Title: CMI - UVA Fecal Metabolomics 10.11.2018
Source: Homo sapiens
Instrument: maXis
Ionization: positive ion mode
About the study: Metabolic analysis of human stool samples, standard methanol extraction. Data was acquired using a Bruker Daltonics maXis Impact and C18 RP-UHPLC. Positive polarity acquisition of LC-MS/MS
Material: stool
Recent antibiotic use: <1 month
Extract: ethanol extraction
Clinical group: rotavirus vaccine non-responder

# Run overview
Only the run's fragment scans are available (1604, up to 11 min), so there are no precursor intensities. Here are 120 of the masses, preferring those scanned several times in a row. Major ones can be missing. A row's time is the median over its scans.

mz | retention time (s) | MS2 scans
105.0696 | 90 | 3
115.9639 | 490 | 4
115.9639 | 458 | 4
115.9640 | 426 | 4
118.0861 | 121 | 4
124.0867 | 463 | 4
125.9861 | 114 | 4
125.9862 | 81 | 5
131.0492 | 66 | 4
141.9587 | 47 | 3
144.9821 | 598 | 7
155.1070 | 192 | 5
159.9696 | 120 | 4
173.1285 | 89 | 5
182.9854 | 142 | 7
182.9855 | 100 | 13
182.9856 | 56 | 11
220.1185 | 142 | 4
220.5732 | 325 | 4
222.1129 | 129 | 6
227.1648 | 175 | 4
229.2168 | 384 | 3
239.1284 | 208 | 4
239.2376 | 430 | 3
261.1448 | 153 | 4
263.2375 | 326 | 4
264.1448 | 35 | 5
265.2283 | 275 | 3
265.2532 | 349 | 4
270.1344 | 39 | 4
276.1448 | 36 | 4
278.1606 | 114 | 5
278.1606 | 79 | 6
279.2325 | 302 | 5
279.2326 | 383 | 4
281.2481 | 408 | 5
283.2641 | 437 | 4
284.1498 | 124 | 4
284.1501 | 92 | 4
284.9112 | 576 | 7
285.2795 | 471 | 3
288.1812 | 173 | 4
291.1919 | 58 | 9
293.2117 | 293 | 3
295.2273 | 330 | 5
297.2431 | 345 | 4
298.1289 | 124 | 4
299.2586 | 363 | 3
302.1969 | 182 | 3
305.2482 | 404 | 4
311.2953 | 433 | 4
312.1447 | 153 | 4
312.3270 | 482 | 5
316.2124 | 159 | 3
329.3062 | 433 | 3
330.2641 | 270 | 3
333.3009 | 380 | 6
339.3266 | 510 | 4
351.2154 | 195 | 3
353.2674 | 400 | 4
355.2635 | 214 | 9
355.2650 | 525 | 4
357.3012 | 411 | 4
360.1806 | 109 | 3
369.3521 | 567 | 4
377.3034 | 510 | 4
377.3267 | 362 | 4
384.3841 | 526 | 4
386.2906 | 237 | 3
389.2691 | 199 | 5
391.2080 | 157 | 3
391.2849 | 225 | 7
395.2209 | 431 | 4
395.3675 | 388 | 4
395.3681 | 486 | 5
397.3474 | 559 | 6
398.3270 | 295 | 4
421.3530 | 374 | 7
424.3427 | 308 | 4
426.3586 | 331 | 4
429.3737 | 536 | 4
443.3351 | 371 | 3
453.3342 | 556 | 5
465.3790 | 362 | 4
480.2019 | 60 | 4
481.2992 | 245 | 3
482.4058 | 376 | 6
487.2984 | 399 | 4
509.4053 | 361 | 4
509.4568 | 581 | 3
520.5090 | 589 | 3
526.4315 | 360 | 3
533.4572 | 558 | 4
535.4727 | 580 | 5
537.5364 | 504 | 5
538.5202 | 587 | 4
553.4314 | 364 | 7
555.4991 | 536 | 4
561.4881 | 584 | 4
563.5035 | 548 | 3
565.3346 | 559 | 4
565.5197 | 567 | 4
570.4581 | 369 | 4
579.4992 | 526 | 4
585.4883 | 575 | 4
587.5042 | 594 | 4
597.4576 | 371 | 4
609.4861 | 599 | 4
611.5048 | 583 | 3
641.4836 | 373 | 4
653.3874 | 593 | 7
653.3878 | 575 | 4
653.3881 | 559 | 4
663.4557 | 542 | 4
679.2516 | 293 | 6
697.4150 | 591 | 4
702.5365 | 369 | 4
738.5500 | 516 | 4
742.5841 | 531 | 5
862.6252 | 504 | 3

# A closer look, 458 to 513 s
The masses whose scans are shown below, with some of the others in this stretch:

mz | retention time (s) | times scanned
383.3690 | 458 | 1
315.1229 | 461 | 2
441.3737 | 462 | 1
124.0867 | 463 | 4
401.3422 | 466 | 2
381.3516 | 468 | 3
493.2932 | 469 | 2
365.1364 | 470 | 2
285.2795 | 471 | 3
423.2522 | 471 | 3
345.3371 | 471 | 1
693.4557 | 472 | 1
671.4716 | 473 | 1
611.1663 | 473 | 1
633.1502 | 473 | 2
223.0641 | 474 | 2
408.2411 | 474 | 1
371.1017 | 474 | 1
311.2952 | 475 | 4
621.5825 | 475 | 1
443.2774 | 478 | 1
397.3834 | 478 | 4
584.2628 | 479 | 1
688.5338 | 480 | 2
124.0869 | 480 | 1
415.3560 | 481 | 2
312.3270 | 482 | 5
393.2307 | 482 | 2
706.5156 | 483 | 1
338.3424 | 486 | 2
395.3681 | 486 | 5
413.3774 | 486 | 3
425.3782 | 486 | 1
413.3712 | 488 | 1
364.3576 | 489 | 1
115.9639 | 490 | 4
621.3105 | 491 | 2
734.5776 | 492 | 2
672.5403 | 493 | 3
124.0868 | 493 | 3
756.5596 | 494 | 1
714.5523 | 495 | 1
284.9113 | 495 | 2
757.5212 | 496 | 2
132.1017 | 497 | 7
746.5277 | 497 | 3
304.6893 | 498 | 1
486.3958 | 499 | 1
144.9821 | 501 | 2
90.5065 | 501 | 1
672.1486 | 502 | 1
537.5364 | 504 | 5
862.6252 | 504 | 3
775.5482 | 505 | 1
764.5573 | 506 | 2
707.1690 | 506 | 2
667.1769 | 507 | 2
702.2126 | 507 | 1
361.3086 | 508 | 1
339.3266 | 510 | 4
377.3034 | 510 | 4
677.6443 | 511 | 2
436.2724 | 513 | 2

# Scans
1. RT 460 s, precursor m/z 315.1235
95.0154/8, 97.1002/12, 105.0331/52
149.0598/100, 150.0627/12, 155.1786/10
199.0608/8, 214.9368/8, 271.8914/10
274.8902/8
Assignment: Assigned ions: 199.0608 C9H11O5+, 149.0598 C9H9O2+, 105.0331 C7H5O+. Tentatively Diethylene glycol dibenzoate, O=C(OCCOCCOC(=O)c1ccccc1)c1ccccc1 (C18H18O5, [M+H]+). (p = 0.60). Class: Benzene and substituted derivatives.
Structure candidates for C18H18O5 [M+H]+, most likely first: Diethylene glycol dibenzoate, O=C(OCCOCCOC(=O)c1ccccc1)c1ccccc1 0.60; 2-[2-(2-benzoyloxyethoxy)ethyl]benzoic acid, O=C(OCCOCCc1ccccc1C(=O)O)c1ccccc1 0.04; none of these 0.36

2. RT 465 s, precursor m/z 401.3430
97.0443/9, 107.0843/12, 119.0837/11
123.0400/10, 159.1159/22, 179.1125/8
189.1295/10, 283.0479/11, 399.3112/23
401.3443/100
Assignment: No formula scored well. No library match.

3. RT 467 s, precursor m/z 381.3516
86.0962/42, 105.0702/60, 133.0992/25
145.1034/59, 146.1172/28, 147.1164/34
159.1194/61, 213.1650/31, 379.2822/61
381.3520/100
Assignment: Fragments with one fitting formula: 147.1164 C11H15+, 146.1172 C7H16NO2+, 105.0702 C8H9+, 86.0962 C5H12N+. No formula scored well. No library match.

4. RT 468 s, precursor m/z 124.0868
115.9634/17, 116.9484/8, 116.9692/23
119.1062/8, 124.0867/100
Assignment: Ion formula probably C6H10N3+. A better scan would help confirm this.

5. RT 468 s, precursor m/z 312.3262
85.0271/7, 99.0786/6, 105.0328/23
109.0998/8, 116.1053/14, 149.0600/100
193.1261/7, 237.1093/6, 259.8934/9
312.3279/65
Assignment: Ion formula probably C20H42NO+. This spectrum alone may not be enough to confirm it. Some main peaks are unassigned, so the spectrum may be mixed.

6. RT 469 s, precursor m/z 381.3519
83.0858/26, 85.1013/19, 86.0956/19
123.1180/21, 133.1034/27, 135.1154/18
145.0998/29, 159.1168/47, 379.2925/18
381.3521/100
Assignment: Fragments with one fitting formula: 159.1168 C12H15+, 85.1013 C6H13+, 83.0858 C6H11+. No formula scored well. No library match.

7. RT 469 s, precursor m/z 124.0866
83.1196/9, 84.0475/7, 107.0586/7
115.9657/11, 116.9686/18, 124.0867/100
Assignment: Reads as inorganic or metal-containing ion. A better scan would help confirm this. (p = 0.75)

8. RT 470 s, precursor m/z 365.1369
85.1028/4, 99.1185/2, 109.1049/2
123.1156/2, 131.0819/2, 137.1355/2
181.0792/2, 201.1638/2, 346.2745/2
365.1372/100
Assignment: Ion formula probably C20H22NaO5+. A better scan would help confirm this.

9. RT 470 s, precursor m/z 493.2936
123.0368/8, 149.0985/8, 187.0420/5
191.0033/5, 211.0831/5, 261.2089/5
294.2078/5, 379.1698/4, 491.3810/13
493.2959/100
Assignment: No formula scored well. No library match.

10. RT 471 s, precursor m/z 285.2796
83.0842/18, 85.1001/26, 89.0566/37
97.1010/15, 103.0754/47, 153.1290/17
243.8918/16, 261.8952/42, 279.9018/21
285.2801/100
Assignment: Ion formula C18H37O2+; adduct and structure open.

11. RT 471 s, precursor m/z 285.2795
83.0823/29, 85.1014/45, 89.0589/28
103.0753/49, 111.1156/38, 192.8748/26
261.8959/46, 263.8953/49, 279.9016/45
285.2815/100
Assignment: Fragments with one fitting formula: 103.0753 C5H11O2+, 85.1014 C6H13+. No formula scored well. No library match.

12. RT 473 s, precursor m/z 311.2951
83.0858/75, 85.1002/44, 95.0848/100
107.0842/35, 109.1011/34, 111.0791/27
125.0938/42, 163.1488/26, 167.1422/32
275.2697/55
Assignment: Assigned product ions: 167.1422 C11H19O+, 163.1488 C12H19+, 109.1011 C8H13+, 95.0848 C7H11+, 83.0858 C6H11+. Ion formula C20H39O2+; adduct and structure open.

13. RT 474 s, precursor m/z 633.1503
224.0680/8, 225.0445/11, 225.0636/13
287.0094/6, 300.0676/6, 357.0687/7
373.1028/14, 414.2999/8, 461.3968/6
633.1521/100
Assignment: Ion formula probably C33H31Cl2N4O3S+. A better scan would help confirm this. (p = 0.73)

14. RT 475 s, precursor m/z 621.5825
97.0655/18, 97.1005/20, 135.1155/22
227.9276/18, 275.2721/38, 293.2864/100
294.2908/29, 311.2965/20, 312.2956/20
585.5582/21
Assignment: Peaks explained: 97.1005 C7H13+, 97.0655 C6H9O+. Ion formula probably C40H77O4+.

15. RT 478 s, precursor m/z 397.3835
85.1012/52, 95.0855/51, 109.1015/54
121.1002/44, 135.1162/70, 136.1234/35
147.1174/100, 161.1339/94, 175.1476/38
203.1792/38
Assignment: Fragments with one fitting formula: 147.1174 C11H15+, 109.1015 C8H13+, 95.0855 C7H11+, 85.1012 C6H13+. No formula scored well. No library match.

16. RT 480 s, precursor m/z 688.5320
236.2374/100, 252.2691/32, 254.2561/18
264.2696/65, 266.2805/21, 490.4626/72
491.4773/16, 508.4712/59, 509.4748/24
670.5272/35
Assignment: Candidate ion formulas, none certain: C45H70NO4+, score 0.35. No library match.

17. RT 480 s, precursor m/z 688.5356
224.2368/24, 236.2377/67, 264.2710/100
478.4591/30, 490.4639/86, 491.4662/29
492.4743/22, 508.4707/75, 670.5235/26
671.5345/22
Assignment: Precursor loses H2O to 670.5235, C6H12O6 to 508.4707. Peaks explained: 670.5235 C38H72NO8+, 236.2377 C16H30N+, 224.2368 C15H30N+. Ion formula probably C38H74NO9+.

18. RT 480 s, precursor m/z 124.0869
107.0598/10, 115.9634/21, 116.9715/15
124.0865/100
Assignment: Reads as inorganic or metal-containing ion. (p = 0.80)

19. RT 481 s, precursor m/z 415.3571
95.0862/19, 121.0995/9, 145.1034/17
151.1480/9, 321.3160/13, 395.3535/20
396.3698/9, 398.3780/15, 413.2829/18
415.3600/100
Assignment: Fragments with one fitting formula: 151.1480 C11H19+. No formula scored well. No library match.

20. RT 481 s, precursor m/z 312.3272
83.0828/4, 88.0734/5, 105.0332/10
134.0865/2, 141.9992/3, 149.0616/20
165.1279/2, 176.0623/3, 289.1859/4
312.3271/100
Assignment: Ion formula probably C20H42NO+. A better scan would help confirm this.

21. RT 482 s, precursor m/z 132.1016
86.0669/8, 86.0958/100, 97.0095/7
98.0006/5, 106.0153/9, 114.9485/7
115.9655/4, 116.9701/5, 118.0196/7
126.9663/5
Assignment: Precursor loses CH2O2 to 86.0958. Likely formula C6H13NO2 ([M+H]+, ion C6H14NO2+). A better scan would help confirm this. (p = 0.80).
Structure candidates for C6H13NO2 [M+H]+, most likely first: Leucine, CC(C)CC(N)C(=O)O 0.38; Isoleucine, CCC(C)C(N)C(=O)O 0.05; none of these 0.57

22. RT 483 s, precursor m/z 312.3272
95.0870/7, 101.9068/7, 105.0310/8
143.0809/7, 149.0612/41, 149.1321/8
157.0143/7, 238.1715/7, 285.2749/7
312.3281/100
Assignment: No formula scored well. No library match.

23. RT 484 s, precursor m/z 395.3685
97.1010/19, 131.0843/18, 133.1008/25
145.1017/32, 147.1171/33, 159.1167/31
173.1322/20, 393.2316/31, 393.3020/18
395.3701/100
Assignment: Fragments with one fitting formula: 173.1322 C13H17+, 159.1167 C12H15+, 147.1171 C11H15+, 145.1017 C11H13+, 133.1008 C10H13+. No formula scored well. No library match.

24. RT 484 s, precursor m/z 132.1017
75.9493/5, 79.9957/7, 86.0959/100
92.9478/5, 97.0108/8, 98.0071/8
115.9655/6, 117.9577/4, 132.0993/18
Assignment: Precursor loses CH2O2 to 86.0959. Likely formula C6H13NO2 ([M+H]+, ion C6H14NO2+). (p = 0.85). Class: Carboxylic acids and derivatives. A better scan would help confirm this.
Structure candidates for C6H13NO2 [M+H]+, most likely first: Leucine, CC(C)CC(N)C(=O)O 0.43; Isoleucine, CCC(C)C(N)C(=O)O 0.06; none of these 0.51

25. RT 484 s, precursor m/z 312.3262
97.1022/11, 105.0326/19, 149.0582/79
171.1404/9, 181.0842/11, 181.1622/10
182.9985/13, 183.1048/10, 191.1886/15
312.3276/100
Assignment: Ion formula probably C20H42NO+. A better scan would help confirm this.

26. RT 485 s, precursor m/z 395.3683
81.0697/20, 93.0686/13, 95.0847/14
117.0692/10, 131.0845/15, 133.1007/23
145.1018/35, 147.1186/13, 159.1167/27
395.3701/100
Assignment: Fragments with one fitting formula: 159.1167 C12H15+, 133.1007 C10H13+, 81.0697 C6H9+. No formula scored well. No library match.

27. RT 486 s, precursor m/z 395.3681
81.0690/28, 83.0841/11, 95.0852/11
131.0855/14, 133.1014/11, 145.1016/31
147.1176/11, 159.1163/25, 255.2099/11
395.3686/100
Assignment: Peaks explained: 159.1163 C12H15+, 145.1016 C11H13+, 131.0855 C10H11+, 81.0690 C6H9+. Ion formula probably C29H47+. (p = 0.88). Class: Steroids and steroid derivatives.
Structure candidates, most likely first: Ikshusterol, CCC(CCC(C)C1CCC2C3C(O)C=C4CC(O)CCC4(C)C3CCC12C)C(C)C as [M+H-2H2O]+ 0.19; Stigmast-4-ene-3,6-diol, CCC(CCC(C)C1CCC2C3CC(O)C4=CC(O)CCC4(C)C3CCC12C)C(C)C as [M+H-2H2O]+ 0.04; CCC(CCC(C)C1CCC2C3C=CC4=CC=CCC4(C)C3CCC12C)C(C)C as [M+H]+ 0.04; none of these 0.73

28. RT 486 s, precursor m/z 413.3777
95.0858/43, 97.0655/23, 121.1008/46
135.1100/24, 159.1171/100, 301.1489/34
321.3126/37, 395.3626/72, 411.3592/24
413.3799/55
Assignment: Fragments: 159.1171 C12H15+, 121.1008 C9H13+, 95.0858 C7H11+. Ion formula probably C29H49O+.

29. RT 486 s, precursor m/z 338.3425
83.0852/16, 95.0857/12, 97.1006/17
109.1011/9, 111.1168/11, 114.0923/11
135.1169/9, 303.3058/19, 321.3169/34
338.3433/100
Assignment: Precursor loses H2O + NH3 to 303.3058. Fragments: 114.0923 C6H12NO+, 111.1168 C8H15+, 109.1011 C8H13+, 97.1006 C7H13+, 95.0857 C7H11+, 83.0852 C6H11+. Tentatively the lipid FA 22:1 amide (C22H43NO, [M+H]+). (p = 0.50)

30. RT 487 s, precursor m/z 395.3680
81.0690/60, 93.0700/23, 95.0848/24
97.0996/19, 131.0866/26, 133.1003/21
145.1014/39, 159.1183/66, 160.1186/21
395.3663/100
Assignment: Ion formula C29H47+; adduct and structure open. A better scan would help confirm this. (p = 0.93)

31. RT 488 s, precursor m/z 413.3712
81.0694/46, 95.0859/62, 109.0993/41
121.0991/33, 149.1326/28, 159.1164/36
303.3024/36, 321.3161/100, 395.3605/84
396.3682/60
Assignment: Precursor loses H2O to 395.3605. Fragments with one fitting formula: 159.1164 C12H15+, 149.1326 C11H17+, 95.0859 C7H11+. No formula scored well. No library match.

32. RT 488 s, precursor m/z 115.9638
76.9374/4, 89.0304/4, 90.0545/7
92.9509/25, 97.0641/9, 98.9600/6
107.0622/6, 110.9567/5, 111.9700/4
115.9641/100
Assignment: Reads as inorganic or metal-containing ion. A better scan would help confirm this. (p = 0.78)

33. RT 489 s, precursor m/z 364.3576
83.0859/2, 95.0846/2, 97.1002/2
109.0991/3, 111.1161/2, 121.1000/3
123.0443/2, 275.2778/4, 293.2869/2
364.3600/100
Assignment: Fragments with one fitting formula: 123.0443 C7H7O2+, 83.0859 C6H11+. No formula scored well. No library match.

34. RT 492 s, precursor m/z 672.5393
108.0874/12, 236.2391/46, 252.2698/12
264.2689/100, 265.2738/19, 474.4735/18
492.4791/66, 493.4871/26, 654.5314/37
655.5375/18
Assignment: Fragments: 654.5314 C38H72NO7+, 492.4791 C32H62NO2+, 264.2689 C18H34N+. Fragments are those of a hexosylceramide. Mass fits HexCer 18:1;O2/14:0, C38H73NO8, as [M+H]+.

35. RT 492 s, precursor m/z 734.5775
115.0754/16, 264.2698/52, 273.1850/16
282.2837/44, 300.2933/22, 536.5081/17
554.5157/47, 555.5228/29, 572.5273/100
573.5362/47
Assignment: Assigned ions: 554.5157 C34H68NO4+, 273.1850 C18H25O2+. Ion formula probably C40H80NO10+.

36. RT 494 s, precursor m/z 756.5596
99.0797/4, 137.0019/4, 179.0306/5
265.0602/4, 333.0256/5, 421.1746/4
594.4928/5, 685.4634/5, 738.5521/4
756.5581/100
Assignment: Ion formula probably C40H79NNaO10+. Another ion of the same compound would help confirm this.

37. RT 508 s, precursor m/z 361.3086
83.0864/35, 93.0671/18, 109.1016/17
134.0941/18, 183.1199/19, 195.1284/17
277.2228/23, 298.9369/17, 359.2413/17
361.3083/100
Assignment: Ion formula C22H42NaO2+; adduct and structure open. Another ion of the same compound would help confirm this.

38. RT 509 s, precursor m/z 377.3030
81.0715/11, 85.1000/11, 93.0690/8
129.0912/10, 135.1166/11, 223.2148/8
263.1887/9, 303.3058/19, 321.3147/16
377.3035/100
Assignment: Fragments with one fitting formula: 135.1166 C10H15+, 129.0912 C7H13O2+. No formula scored well. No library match.

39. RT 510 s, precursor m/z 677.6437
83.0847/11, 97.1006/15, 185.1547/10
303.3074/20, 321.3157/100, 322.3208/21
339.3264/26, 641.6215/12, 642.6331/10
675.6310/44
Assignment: Precursor loses 2 H2O to 641.6215. Peaks explained: 339.3264 C22H43O2+, 321.3157 C22H41O+. Ion formula probably C44H85O4+. (p = 0.89)

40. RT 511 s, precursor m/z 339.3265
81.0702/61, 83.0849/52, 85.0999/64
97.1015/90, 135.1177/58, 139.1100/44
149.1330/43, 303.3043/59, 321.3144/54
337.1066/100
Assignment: Precursor loses H2O to 321.3144, 2 H2O to 303.3043. Fragment formulas: 303.3043 C22H39+, 97.1015 C7H13+, 81.0702 C6H9+. Likely formula C22H42O2 ([M+H]+, ion C22H43O2+). (p = 0.79)

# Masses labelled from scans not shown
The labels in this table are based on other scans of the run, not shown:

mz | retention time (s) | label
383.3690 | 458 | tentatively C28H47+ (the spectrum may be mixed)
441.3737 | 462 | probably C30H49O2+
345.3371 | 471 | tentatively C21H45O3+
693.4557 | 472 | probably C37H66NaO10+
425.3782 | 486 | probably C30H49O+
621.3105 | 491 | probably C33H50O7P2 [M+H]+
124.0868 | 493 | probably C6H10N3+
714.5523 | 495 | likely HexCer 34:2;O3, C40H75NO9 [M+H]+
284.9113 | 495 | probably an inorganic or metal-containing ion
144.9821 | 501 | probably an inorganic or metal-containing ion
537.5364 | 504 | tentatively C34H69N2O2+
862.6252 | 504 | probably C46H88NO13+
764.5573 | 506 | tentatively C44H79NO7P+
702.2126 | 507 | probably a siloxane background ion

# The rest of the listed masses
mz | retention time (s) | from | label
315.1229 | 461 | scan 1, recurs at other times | tentatively Diethylene glycol dibenzoate, C18H18O5 [M+H]+, usually a lab contaminant (perhaps background, or a peak's tail)
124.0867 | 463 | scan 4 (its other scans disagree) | tentatively C6H10N3+
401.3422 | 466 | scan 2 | unknown
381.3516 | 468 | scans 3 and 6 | unknown
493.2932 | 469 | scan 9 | unknown
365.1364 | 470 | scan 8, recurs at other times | tentatively C20H22NaO5+ (perhaps background, or a peak's tail)
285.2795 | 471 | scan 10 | probably C18H37O2+
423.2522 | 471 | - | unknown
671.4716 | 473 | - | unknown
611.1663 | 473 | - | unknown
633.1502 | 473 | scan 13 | tentatively C33H31Cl2N4O3S+
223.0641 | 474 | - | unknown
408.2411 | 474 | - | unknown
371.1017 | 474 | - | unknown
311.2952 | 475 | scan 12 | probably C20H39O2+
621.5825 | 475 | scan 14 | tentatively C40H77O4+
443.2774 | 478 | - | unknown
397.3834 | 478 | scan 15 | unknown
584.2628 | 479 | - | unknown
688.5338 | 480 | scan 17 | tentatively C38H74NO9+
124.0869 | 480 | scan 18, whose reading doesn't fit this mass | unknown
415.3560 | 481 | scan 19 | unknown
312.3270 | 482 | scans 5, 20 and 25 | tentatively C20H42NO+ (the spectrum may be mixed)
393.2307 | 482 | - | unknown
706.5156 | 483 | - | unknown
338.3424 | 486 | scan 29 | tentatively FA 22:1 amide, C22H43NO [M+H]+, usually a lab contaminant
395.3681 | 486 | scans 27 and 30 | tentatively C29H47+
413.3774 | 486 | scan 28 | tentatively C29H49O+
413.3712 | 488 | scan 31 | unknown
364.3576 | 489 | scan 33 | unknown
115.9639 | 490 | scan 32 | probably an inorganic or metal-containing ion
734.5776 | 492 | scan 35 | tentatively C40H80NO10+
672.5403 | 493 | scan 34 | HexCer 18:1;O2/14:0, C38H73NO8 [M+H]+
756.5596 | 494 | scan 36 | tentatively C40H79NNaO10+
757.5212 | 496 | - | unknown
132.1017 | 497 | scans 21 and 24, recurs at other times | probably C6H13NO2 [M+H]+ (perhaps background, or a peak's tail)
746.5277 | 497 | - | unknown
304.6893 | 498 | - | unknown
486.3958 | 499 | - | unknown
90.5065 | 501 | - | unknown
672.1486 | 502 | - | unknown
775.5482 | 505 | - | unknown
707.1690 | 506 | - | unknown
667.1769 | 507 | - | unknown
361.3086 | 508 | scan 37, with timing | probably [M+Na]+ of the molecule that gives 339.3266 (C22H42O2)
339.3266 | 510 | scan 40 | probably C22H42O2 [M+H]+
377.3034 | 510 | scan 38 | unknown
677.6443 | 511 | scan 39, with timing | probably [2M+H]+ of the molecule that gives 339.3266 (C22H42O2)
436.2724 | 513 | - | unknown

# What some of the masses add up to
- At 510 s, 3 masses probably come from one molecule, C22H42O2: 339.3266 [M+H]+, 361.3086 [M+Na]+ and 677.6443 [2M+H]+.